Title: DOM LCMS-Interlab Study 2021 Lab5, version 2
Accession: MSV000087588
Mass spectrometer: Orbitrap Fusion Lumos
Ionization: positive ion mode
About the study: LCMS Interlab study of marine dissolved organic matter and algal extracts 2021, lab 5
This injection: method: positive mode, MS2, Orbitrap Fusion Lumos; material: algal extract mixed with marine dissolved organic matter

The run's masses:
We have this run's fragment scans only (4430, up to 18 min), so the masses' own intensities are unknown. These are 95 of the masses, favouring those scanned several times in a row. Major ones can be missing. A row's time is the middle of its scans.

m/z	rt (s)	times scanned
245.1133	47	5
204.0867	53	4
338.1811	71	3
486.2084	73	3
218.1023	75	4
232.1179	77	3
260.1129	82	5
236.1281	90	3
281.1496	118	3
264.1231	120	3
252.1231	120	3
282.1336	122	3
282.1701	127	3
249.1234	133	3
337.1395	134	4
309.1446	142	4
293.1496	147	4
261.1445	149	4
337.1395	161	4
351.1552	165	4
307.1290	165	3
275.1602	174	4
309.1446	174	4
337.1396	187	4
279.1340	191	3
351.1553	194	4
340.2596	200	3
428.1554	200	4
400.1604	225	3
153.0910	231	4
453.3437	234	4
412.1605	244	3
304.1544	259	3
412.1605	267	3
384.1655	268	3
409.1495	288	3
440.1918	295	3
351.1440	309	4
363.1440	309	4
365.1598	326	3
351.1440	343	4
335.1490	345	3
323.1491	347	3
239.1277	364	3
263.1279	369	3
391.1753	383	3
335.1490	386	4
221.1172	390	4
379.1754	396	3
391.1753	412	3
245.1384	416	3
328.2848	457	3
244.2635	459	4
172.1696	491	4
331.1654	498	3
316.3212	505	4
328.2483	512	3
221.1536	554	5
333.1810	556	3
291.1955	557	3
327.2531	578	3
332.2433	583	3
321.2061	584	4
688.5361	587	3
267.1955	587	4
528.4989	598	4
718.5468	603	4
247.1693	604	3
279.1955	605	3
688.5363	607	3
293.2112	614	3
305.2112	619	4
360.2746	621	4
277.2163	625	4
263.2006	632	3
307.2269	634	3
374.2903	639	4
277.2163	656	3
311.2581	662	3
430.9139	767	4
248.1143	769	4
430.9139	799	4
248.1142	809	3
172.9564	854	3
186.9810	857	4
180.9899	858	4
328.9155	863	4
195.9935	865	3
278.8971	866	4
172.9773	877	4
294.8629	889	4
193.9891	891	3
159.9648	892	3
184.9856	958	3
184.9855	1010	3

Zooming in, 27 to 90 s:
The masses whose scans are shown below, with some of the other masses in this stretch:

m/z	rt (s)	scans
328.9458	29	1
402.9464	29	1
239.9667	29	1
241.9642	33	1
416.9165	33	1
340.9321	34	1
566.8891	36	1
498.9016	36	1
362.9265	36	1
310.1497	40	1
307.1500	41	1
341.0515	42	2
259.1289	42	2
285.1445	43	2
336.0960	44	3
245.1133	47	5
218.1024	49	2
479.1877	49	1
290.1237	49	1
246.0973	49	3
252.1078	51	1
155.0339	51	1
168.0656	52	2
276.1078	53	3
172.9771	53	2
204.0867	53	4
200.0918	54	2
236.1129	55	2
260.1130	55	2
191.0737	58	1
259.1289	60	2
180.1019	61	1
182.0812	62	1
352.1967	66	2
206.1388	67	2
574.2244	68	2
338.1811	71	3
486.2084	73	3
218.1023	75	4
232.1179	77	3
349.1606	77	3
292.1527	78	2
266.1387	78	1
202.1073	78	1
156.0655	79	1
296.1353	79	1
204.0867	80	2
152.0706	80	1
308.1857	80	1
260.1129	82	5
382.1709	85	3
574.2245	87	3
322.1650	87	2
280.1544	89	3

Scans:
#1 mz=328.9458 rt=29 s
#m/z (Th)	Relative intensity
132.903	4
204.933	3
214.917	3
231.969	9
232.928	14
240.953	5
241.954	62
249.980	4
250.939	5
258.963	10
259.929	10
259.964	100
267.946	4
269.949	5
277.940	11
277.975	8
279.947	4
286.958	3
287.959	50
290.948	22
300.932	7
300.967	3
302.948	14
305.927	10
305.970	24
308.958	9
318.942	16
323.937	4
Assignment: Likely inorganic or metal-containing ion. (p = 0.80)

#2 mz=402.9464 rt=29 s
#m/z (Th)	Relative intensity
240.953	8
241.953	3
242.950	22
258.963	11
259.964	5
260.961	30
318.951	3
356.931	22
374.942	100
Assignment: Likely inorganic or metal-containing ion. (p = 0.80)

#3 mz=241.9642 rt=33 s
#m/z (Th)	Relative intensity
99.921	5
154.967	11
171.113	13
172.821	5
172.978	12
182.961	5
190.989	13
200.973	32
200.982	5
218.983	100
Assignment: Likely inorganic or metal-containing ion. (p = 0.80)

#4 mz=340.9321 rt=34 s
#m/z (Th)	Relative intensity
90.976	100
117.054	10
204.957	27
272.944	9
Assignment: Likely inorganic or metal-containing ion. (p = 0.80)

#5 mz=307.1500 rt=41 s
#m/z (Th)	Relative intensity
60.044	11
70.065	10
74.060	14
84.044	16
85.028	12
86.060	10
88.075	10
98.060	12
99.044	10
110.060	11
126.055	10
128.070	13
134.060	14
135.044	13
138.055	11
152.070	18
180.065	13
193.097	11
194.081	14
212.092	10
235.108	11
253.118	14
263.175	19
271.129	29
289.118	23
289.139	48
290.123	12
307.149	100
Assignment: Ion C12H23N2O7+, likely [M+H]+ of C12H22N2O7; structure open. (p = 0.83).
Fragment ions:
60.044 C2H6NO+
70.065 C4H8N+
74.060 C3H8NO+
84.044 C4H6NO+
85.028 C4H5O2+
86.060 C4H8NO+
88.075 C4H10NO+
98.060 C5H8NO+
99.044 C5H7O2+
110.060 C6H8NO+ loss of C6H15NO6
126.055 C6H8NO2+ loss of C6H15NO5
128.070 C6H10NO2+ loss of C6H13NO5
134.060 C8H8NO+
135.044 C8H7O2+
138.055 C7H8NO2+
152.070 C8H10NO2+
180.065 C9H10NO3+
193.097 C10H13N2O2+
194.081 C10H12NO3+
212.092 C10H14NO4+
235.108 C12H15N2O3+
253.118 C12H17N2O4+ loss of 3 H2O
271.129 C12H19N2O5+ loss of 2 H2O
289.139 C12H21N2O6+ loss of H2O
290.123 C12H20NO7+ loss of NH3
307.149 C12H23N2O7+ precursor

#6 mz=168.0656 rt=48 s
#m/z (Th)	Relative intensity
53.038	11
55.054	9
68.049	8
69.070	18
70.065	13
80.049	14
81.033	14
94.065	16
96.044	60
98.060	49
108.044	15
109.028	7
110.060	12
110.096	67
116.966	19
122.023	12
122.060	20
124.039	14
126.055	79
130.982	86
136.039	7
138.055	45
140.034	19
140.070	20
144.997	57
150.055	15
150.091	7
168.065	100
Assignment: Ion formula C8H10NO3+; adduct and structure open. Possibly formed in the source. (p = 1.00).
Fragment ions:
53.038 C4H5+ loss of C4H5NO3
55.054 C4H7+ loss of C4H3NO3
68.049 C4H6N+ loss of C4H4O3
69.070 C5H9+ loss of C3HNO3
70.065 C4H8N+ loss of C4H2O3
80.049 C5H6N+ loss of C3H4O3
81.033 C5H5O+ loss of C3H5NO2
94.065 C6H8N+ loss of C2H2O3
96.044 C5H6NO+ loss of C3H4O2
98.060 C5H8NO+ loss of C3H2O2
108.044 C6H6NO+ loss of C2H4O2
109.028 C6H5O2+ loss of C2H5NO
110.060 C6H8NO+ loss of C2H2O2
122.023 C6H4NO2+ loss of C2H6O
122.060 C7H8NO+ loss of CH2O2
124.039 C6H6NO2+ loss of C2H4O
126.055 C6H8NO2+ loss of C2H2O
136.039 C7H6NO2+ loss of CH4O
138.055 C7H8NO2+ loss of CH2O
140.034 C6H6NO3+ loss of C2H4
140.070 C7H10NO2+ loss of CO
150.055 C8H8NO2+ loss of H2O
168.065 C8H10NO3+ precursor

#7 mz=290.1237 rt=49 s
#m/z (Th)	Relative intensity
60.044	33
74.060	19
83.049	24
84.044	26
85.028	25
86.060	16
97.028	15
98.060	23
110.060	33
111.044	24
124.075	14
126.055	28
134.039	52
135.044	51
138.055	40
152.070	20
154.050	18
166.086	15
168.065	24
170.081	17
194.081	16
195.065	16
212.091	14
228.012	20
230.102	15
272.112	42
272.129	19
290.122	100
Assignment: Tentative composition C12H20NO7+. (p = 0.77).
Fragment ions:
60.044 C2H6NO+
74.060 C3H8NO+
83.049 C5H7O+
84.044 C4H6NO+
85.028 C4H5O2+
86.060 C4H8NO+
97.028 C5H5O2+ loss of C7H15NO5
98.060 C5H8NO+ loss of C7H12O6
110.060 C6H8NO+ loss of C6H12O6
111.044 C6H7O2+ loss of C6H13NO5
124.075 C7H10NO+ loss of C5H10O6
126.055 C6H8NO2+ loss of C6H12O5
135.044 C8H7O2+
138.055 C7H8NO2+ loss of C5H12O5
152.070 C8H10NO2+ loss of C4H10O5
154.050 C7H8NO3+ loss of C5H12O4
166.086 C9H12NO2+ loss of C3H8O5
168.065 C8H10NO3+ loss of C4H10O4
170.081 C8H12NO3+ loss of C4H8O4
194.081 C10H12NO3+
195.065 C10H11O4+
212.091 C10H14NO4+ loss of C2H6O3
230.102 C10H16NO5+ loss of C2H4O2
272.112 C12H18NO6+ loss of H2O
290.122 C12H20NO7+ precursor

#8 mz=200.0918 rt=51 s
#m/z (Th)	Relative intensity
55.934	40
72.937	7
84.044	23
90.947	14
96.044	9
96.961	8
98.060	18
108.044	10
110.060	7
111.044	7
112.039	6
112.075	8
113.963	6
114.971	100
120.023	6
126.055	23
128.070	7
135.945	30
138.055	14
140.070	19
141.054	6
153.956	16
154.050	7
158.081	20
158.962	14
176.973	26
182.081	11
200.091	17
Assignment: Ion formula C9H14NO4+; adduct and structure open. This scan alone may not settle the call. Much of the strong signal is not assigned to this ion.

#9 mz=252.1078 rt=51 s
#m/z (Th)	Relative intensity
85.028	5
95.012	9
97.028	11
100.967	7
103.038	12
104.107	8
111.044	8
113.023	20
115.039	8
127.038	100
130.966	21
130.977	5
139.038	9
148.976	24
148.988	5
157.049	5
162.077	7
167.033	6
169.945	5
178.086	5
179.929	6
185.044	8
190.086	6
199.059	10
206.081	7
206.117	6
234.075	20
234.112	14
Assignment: Ion C9H18NO7+, likely [M+NH4]+ of C9H14O7; structure open. (p = 0.86).
Fragment ions:
85.028 C4H5O2+ loss of C5H13NO5
95.012 C5H3O2+
97.028 C5H5O2+
103.038 C4H7O3+ loss of C5H11NO4
111.044 C6H7O2+
113.023 C5H5O3+
115.039 C5H7O3+ loss of C4H11NO4
127.038 C6H7O3+
139.038 C7H7O3+
157.049 C7H9O4+
162.077 C6H12NO4+ loss of C3H6O3
167.033 C8H7O4+
185.044 C8H9O5+
199.059 C9H11O5+ loss of 2 H2O + NH3

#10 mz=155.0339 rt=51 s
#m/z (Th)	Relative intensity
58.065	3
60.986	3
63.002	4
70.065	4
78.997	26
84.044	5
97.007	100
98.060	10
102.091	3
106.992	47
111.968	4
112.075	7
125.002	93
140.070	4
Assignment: Ion formula C7H7O4+; adduct and structure open. This scan alone may not settle the call. Much of the strong signal is not assigned to this ion.

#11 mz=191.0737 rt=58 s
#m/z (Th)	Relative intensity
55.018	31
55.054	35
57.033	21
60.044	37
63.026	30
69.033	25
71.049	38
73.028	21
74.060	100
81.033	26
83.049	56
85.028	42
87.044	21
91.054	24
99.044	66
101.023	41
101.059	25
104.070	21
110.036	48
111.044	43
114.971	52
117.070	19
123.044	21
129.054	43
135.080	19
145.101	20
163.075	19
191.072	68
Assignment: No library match. Formula: undetermined. Low-mass fragments fit 129.054 C6H9O3+, 101.059 C5H9O2+, 101.023 C4H5O3+, 99.044 C5H7O2+, 87.044 C4H7O2+, 85.028 C4H5O2+, 83.049 C5H7O+, 73.028 C3H5O2+, 71.049 C4H7O+, 69.033 C4H5O+, 57.033 C3H5O+, 55.054 C4H7+, 55.018 C3H3O+.

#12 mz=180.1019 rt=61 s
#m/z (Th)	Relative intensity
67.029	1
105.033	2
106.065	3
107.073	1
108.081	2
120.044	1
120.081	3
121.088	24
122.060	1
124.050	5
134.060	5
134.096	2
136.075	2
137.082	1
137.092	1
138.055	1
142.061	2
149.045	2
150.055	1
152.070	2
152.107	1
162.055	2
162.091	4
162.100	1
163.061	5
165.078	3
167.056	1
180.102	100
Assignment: Ion C10H14NO2+, likely [M+H]+ of C10H13NO2; structure open. (p = 0.83).
Fragment ions:
105.033 C7H5O+ loss of C3H9NO
106.065 C7H8N+ loss of C3H6O2
108.081 C7H10N+ loss of C3H4O2
120.081 C8H10N+ loss of C2H4O2
121.088 C8H11N+•
134.060 C8H8NO+ loss of C2H6O
134.096 C9H12N+ loss of CH2O2
136.075 C8H10NO+ loss of C2H4O
152.070 C8H10NO2+ loss of C2H4
152.107 C9H14NO+ loss of CO
162.091 C10H12NO+ loss of H2O
165.078 C9H11NO2+•
180.102 C10H14NO2+ precursor

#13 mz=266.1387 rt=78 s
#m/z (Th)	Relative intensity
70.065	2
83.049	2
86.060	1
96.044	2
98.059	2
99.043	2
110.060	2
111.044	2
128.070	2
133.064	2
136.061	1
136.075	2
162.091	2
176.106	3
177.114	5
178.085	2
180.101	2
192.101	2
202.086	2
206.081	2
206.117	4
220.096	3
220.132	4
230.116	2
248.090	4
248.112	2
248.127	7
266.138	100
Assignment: Ion formula C14H20NO4+; adduct and structure open. (p = 0.98).
Fragment ions:
70.065 C4H8N+ loss of C10H12O4
83.049 C5H7O+ loss of C9H13NO3
86.060 C4H8NO+ loss of C10H12O3
96.044 C5H6NO+ loss of C9H14O3
98.059 C5H8NO+ loss of C9H12O3
99.043 C5H7O2+ loss of C9H13NO2
110.060 C6H8NO+ loss of C8H12O3
111.044 C6H7O2+ loss of C8H13NO2
128.070 C6H10NO2+ loss of C8H10O2
133.064 C9H9O+ loss of C5H11NO3
136.075 C8H10NO+ loss of C6H10O3
162.091 C10H12NO+ loss of C4H8O3
176.106 C11H14NO+ loss of C3H6O3
178.085 C10H12NO2+ loss of C4H8O2
180.101 C10H14NO2+ loss of C4H6O2
192.101 C11H14NO2+ loss of C3H6O2
202.086 C12H12NO2+
206.081 C11H12NO3+ loss of C3H8O
206.117 C12H16NO2+ loss of C2H4O2
220.096 C12H14NO3+ loss of C2H6O
220.132 C13H18NO2+ loss of CH2O2
230.116 C14H16NO2+ loss of 2 H2O
248.127 C14H18NO3+ loss of H2O
266.138 C14H20NO4+ precursor

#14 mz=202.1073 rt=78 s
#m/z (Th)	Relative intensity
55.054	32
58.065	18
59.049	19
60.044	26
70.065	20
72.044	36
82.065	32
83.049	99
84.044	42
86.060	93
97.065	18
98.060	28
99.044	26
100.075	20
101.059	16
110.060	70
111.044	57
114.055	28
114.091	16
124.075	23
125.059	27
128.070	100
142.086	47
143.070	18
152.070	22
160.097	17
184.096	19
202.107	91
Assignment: Ion formula C9H16NO4+; adduct and structure open. (p = 1.00).
Fragment ions:
55.054 C4H7+ loss of C5H9NO4
58.065 C3H8N+ loss of C6H8O4
59.049 C3H7O+ loss of C6H9NO3
60.044 C2H6NO+ loss of C7H10O3
70.065 C4H8N+ loss of C5H8O4
72.044 C3H6NO+ loss of C6H10O3
82.065 C5H8N+ loss of C4H8O4
83.049 C5H7O+ loss of C4H9NO3
84.044 C4H6NO+ loss of C5H10O3
86.060 C4H8NO+ loss of C5H8O3
97.065 C6H9O+ loss of C3H7NO3
98.060 C5H8NO+ loss of C4H8O3
99.044 C5H7O2+ loss of C4H9NO2
100.075 C5H10NO+ loss of C4H6O3
101.059 C5H9O2+ loss of C4H7NO2
110.060 C6H8NO+ loss of C3H8O3
111.044 C6H7O2+ loss of C3H9NO2
114.055 C5H8NO2+ loss of C4H8O2
114.091 C6H12NO+ loss of C3H4O3
124.075 C7H10NO+ loss of C2H6O3
125.059 C7H9O2+ loss of C2H7NO2
128.070 C6H10NO2+ loss of C3H6O2
142.086 C7H12NO2+ loss of C2H4O2
143.070 C7H11O3+ loss of C2H5NO
152.070 C8H10NO2+
160.097 C7H14NO3+ loss of C2H2O
184.096 C9H14NO3+ loss of H2O
202.107 C9H16NO4+ precursor

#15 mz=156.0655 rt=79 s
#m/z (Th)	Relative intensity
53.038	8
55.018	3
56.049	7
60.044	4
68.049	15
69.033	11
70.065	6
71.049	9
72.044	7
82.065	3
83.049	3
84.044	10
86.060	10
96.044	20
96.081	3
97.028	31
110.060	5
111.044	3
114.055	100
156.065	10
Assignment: Ion formula C7H10NO3+; adduct and structure open. (p = 0.99).
Fragment ions:
53.038 C4H5+ loss of C3H5NO3
56.049 C3H6N+ loss of C4H4O3
60.044 C2H6NO+ loss of C5H4O2
68.049 C4H6N+ loss of C3H4O3
69.033 C4H5O+ loss of C3H5NO2
70.065 C4H8N+ loss of C3H2O3
71.049 C4H7O+ loss of C3H3NO2
72.044 C3H6NO+ loss of C4H4O2
84.044 C4H6NO+ loss of C3H4O2
86.060 C4H8NO+ loss of C3H2O2
96.044 C5H6NO+ loss of C2H4O2
97.028 C5H5O2+ loss of C2H5NO
110.060 C6H8NO+ loss of CH2O2
114.055 C5H8NO2+ loss of C2H2O
156.065 C7H10NO3+ precursor

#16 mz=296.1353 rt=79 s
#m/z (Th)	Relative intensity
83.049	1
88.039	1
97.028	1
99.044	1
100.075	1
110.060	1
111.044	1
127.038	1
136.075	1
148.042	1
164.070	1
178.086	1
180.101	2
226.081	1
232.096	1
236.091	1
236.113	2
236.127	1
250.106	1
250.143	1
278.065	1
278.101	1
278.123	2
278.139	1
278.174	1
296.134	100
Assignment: Level 4: C12H17N5O4 | [M+H]+.
Fragment ions:
83.049 C5H7O+
88.039 C3H6NO2+
97.028 C5H5O2+ loss of C7H13N5O2
99.044 C5H7O2+ loss of C7H11N5O2
100.075 C5H10NO+ loss of C7H8N4O3
110.060 C6H8NO+ loss of C6H10N4O3
111.044 C6H7O2+ loss of C6H11N5O2
127.038 C6H7O3+ loss of C6H11N5O
136.075 C8H10NO+ loss of C4H8N4O3
164.070 C9H10NO2+ loss of C3H8N4O2
178.086 C10H12NO2+ loss of C2H6N4O2
180.101 C10H14NO2+ loss of C2H4N4O2
226.081 C9H12N3O4+ loss of C3H6N2
232.096 C11H12N4O2+•
236.113 C10H14N5O2+ loss of C2H4O2
250.106 C11H14N4O3+•
278.101 C12H14N4O4+•
278.123 C12H16N5O3+ loss of H2O
296.134 C12H18N5O4+ precursor

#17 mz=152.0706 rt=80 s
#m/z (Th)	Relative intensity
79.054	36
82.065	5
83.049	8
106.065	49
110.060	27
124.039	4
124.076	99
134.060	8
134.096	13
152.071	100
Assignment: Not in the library, but it fragments like 4-hydroxyphenylacetic acid (O=C(O)Cc1ccc(O)cc1) offset by -0.9840 = +HN -O. Formula C8H9NO2, [M+H]+. Treat the relationship as a lead only.
Fragment ions:
79.054 C6H7+ loss of C2H3NO2
82.065 C5H8N+ loss of C3H2O2
83.049 C5H7O+ loss of C3H3NO
106.065 C7H8N+ loss of CH2O2
110.060 C6H8NO+ loss of C2H2O
124.076 C7H10NO+ loss of CO
152.071 C8H10NO2+ precursor

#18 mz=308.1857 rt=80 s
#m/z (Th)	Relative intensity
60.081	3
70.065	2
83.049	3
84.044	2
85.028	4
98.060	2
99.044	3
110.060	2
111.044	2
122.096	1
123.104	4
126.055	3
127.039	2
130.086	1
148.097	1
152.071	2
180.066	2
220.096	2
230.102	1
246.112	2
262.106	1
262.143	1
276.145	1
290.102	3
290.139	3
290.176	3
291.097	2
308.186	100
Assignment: Ion formula C17H26NO4+; adduct and structure open. (p = 0.99).
Fragment ions:
60.081 C3H10N+
70.065 C4H8N+
83.049 C5H7O+
84.044 C4H6NO+
85.028 C4H5O2+
98.060 C5H8NO+
99.044 C5H7O2+
110.060 C6H8NO+ loss of C11H18O3
111.044 C6H7O2+ loss of C11H19NO2
122.096 C8H12N+ loss of C9H14O4
126.055 C6H8NO2+ loss of C11H18O2
127.039 C6H7O3+ loss of C11H19NO
130.086 C6H12NO2+ loss of C11H14O2
148.097 C6H14NO3+ loss of C11H12O
152.071 C8H10NO2+ loss of C9H16O2
180.066 C9H10NO3+ loss of C8H16O
220.096 C12H14NO3+ loss of C5H12O
246.112 C14H16NO3+
262.143 C15H20NO3+ loss of C2H6O
308.186 C17H26NO4+ precursor

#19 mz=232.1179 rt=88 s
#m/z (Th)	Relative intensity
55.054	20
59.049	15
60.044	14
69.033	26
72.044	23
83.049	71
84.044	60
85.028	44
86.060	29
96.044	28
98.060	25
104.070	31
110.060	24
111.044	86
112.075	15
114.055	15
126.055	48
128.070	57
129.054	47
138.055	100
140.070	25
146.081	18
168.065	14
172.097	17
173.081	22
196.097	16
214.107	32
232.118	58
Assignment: Ion formula C10H18NO5+; adduct and structure open. (p = 1.00).
Fragment ions:
55.054 C4H7+ loss of C6H11NO5
59.049 C3H7O+ loss of C7H11NO4
60.044 C2H6NO+ loss of C8H12O4
69.033 C4H5O+ loss of C6H13NO4
72.044 C3H6NO+ loss of C7H12O4
83.049 C5H7O+ loss of C5H11NO4
84.044 C4H6NO+ loss of C6H12O4
85.028 C4H5O2+ loss of C6H13NO3
86.060 C4H8NO+ loss of C6H10O4
96.044 C5H6NO+ loss of C5H12O4
98.060 C5H8NO+ loss of C5H10O4
104.070 C4H10NO2+ loss of C6H8O3
110.060 C6H8NO+ loss of C4H10O4
111.044 C6H7O2+ loss of C4H11NO3
112.075 C6H10NO+ loss of C4H8O4
114.055 C5H8NO2+ loss of C5H10O3
126.055 C6H8NO2+ loss of C4H10O3
128.070 C6H10NO2+ loss of C4H8O3
129.054 C6H9O3+ loss of C4H9NO2
138.055 C7H8NO2+
140.070 C7H10NO2+ loss of C3H8O3
146.081 C6H12NO3+ loss of C4H6O2
168.065 C8H10NO3+
172.097 C8H14NO3+ loss of C2H4O2
173.081 C8H13O4+ loss of C2H5NO
196.097 C10H14NO3+ loss of 2 H2O
214.107 C10H16NO4+ loss of H2O
232.118 C10H18NO5+ precursor

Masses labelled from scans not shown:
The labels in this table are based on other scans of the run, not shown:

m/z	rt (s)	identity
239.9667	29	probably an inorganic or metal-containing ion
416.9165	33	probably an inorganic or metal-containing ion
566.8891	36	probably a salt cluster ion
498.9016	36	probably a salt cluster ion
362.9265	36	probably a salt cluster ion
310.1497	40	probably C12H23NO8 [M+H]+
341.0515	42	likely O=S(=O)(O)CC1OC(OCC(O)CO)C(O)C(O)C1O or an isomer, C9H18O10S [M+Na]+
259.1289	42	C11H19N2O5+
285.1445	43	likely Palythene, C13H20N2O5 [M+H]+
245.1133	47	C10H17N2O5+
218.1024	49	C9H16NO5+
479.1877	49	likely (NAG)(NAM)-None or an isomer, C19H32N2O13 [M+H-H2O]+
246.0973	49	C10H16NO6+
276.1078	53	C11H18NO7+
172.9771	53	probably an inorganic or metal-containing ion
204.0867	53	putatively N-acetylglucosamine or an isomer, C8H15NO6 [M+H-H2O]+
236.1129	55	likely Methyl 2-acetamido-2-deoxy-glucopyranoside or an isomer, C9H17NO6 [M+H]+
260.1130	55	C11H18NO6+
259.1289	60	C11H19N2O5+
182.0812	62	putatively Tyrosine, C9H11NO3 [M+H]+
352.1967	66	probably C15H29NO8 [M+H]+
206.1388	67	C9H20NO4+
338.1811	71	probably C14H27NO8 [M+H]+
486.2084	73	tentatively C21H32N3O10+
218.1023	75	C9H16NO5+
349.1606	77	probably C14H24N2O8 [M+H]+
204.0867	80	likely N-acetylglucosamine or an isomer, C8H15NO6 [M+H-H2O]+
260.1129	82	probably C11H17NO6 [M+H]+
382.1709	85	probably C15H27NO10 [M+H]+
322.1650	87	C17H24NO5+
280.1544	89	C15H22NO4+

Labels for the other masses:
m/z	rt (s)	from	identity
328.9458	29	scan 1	probably an inorganic or metal-containing ion
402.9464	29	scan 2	probably an inorganic or metal-containing ion
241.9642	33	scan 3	probably an inorganic or metal-containing ion
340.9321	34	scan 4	probably an inorganic or metal-containing ion
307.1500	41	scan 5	probably C12H22N2O7 [M+H]+
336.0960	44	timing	probably [M+NH4]+ of the molecule that gives 341.0515 (likely O=S(=O)(O)CC1OC(OCC(O)CO)C(O)C(O)C1O or an isomer)
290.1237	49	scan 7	tentatively C12H20NO7+
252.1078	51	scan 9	probably C9H14O7 [M+NH4]+
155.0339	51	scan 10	probably C7H7O4+ (the spectrum may be mixed)
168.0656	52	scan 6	C8H10NO3+
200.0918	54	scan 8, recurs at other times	probably C9H14NO4+ (the spectrum may be mixed) (perhaps background, or a peak's tail)
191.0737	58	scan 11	unknown
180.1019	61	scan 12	probably C10H13NO2 [M+H]+
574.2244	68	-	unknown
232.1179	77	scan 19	C10H18NO5+
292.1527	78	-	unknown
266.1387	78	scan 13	C14H20NO4+
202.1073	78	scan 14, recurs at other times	C9H16NO4+ (perhaps background, or a peak's tail)
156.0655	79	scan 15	C7H10NO3+
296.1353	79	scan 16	probably C12H17N5O4 [M+H]+
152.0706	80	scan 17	probably C8H9NO2 [M+H]+
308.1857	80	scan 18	C17H26NO4+
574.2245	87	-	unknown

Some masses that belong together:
- At 42 s, 2 masses probably come from one molecule, likely O=S(=O)(O)CC1OC(OCC(O)CO)C(O)C(O)C1O or an isomer (C9H18O10S): 341.0515 [M+Na]+ and 336.0960 [M+NH4]+.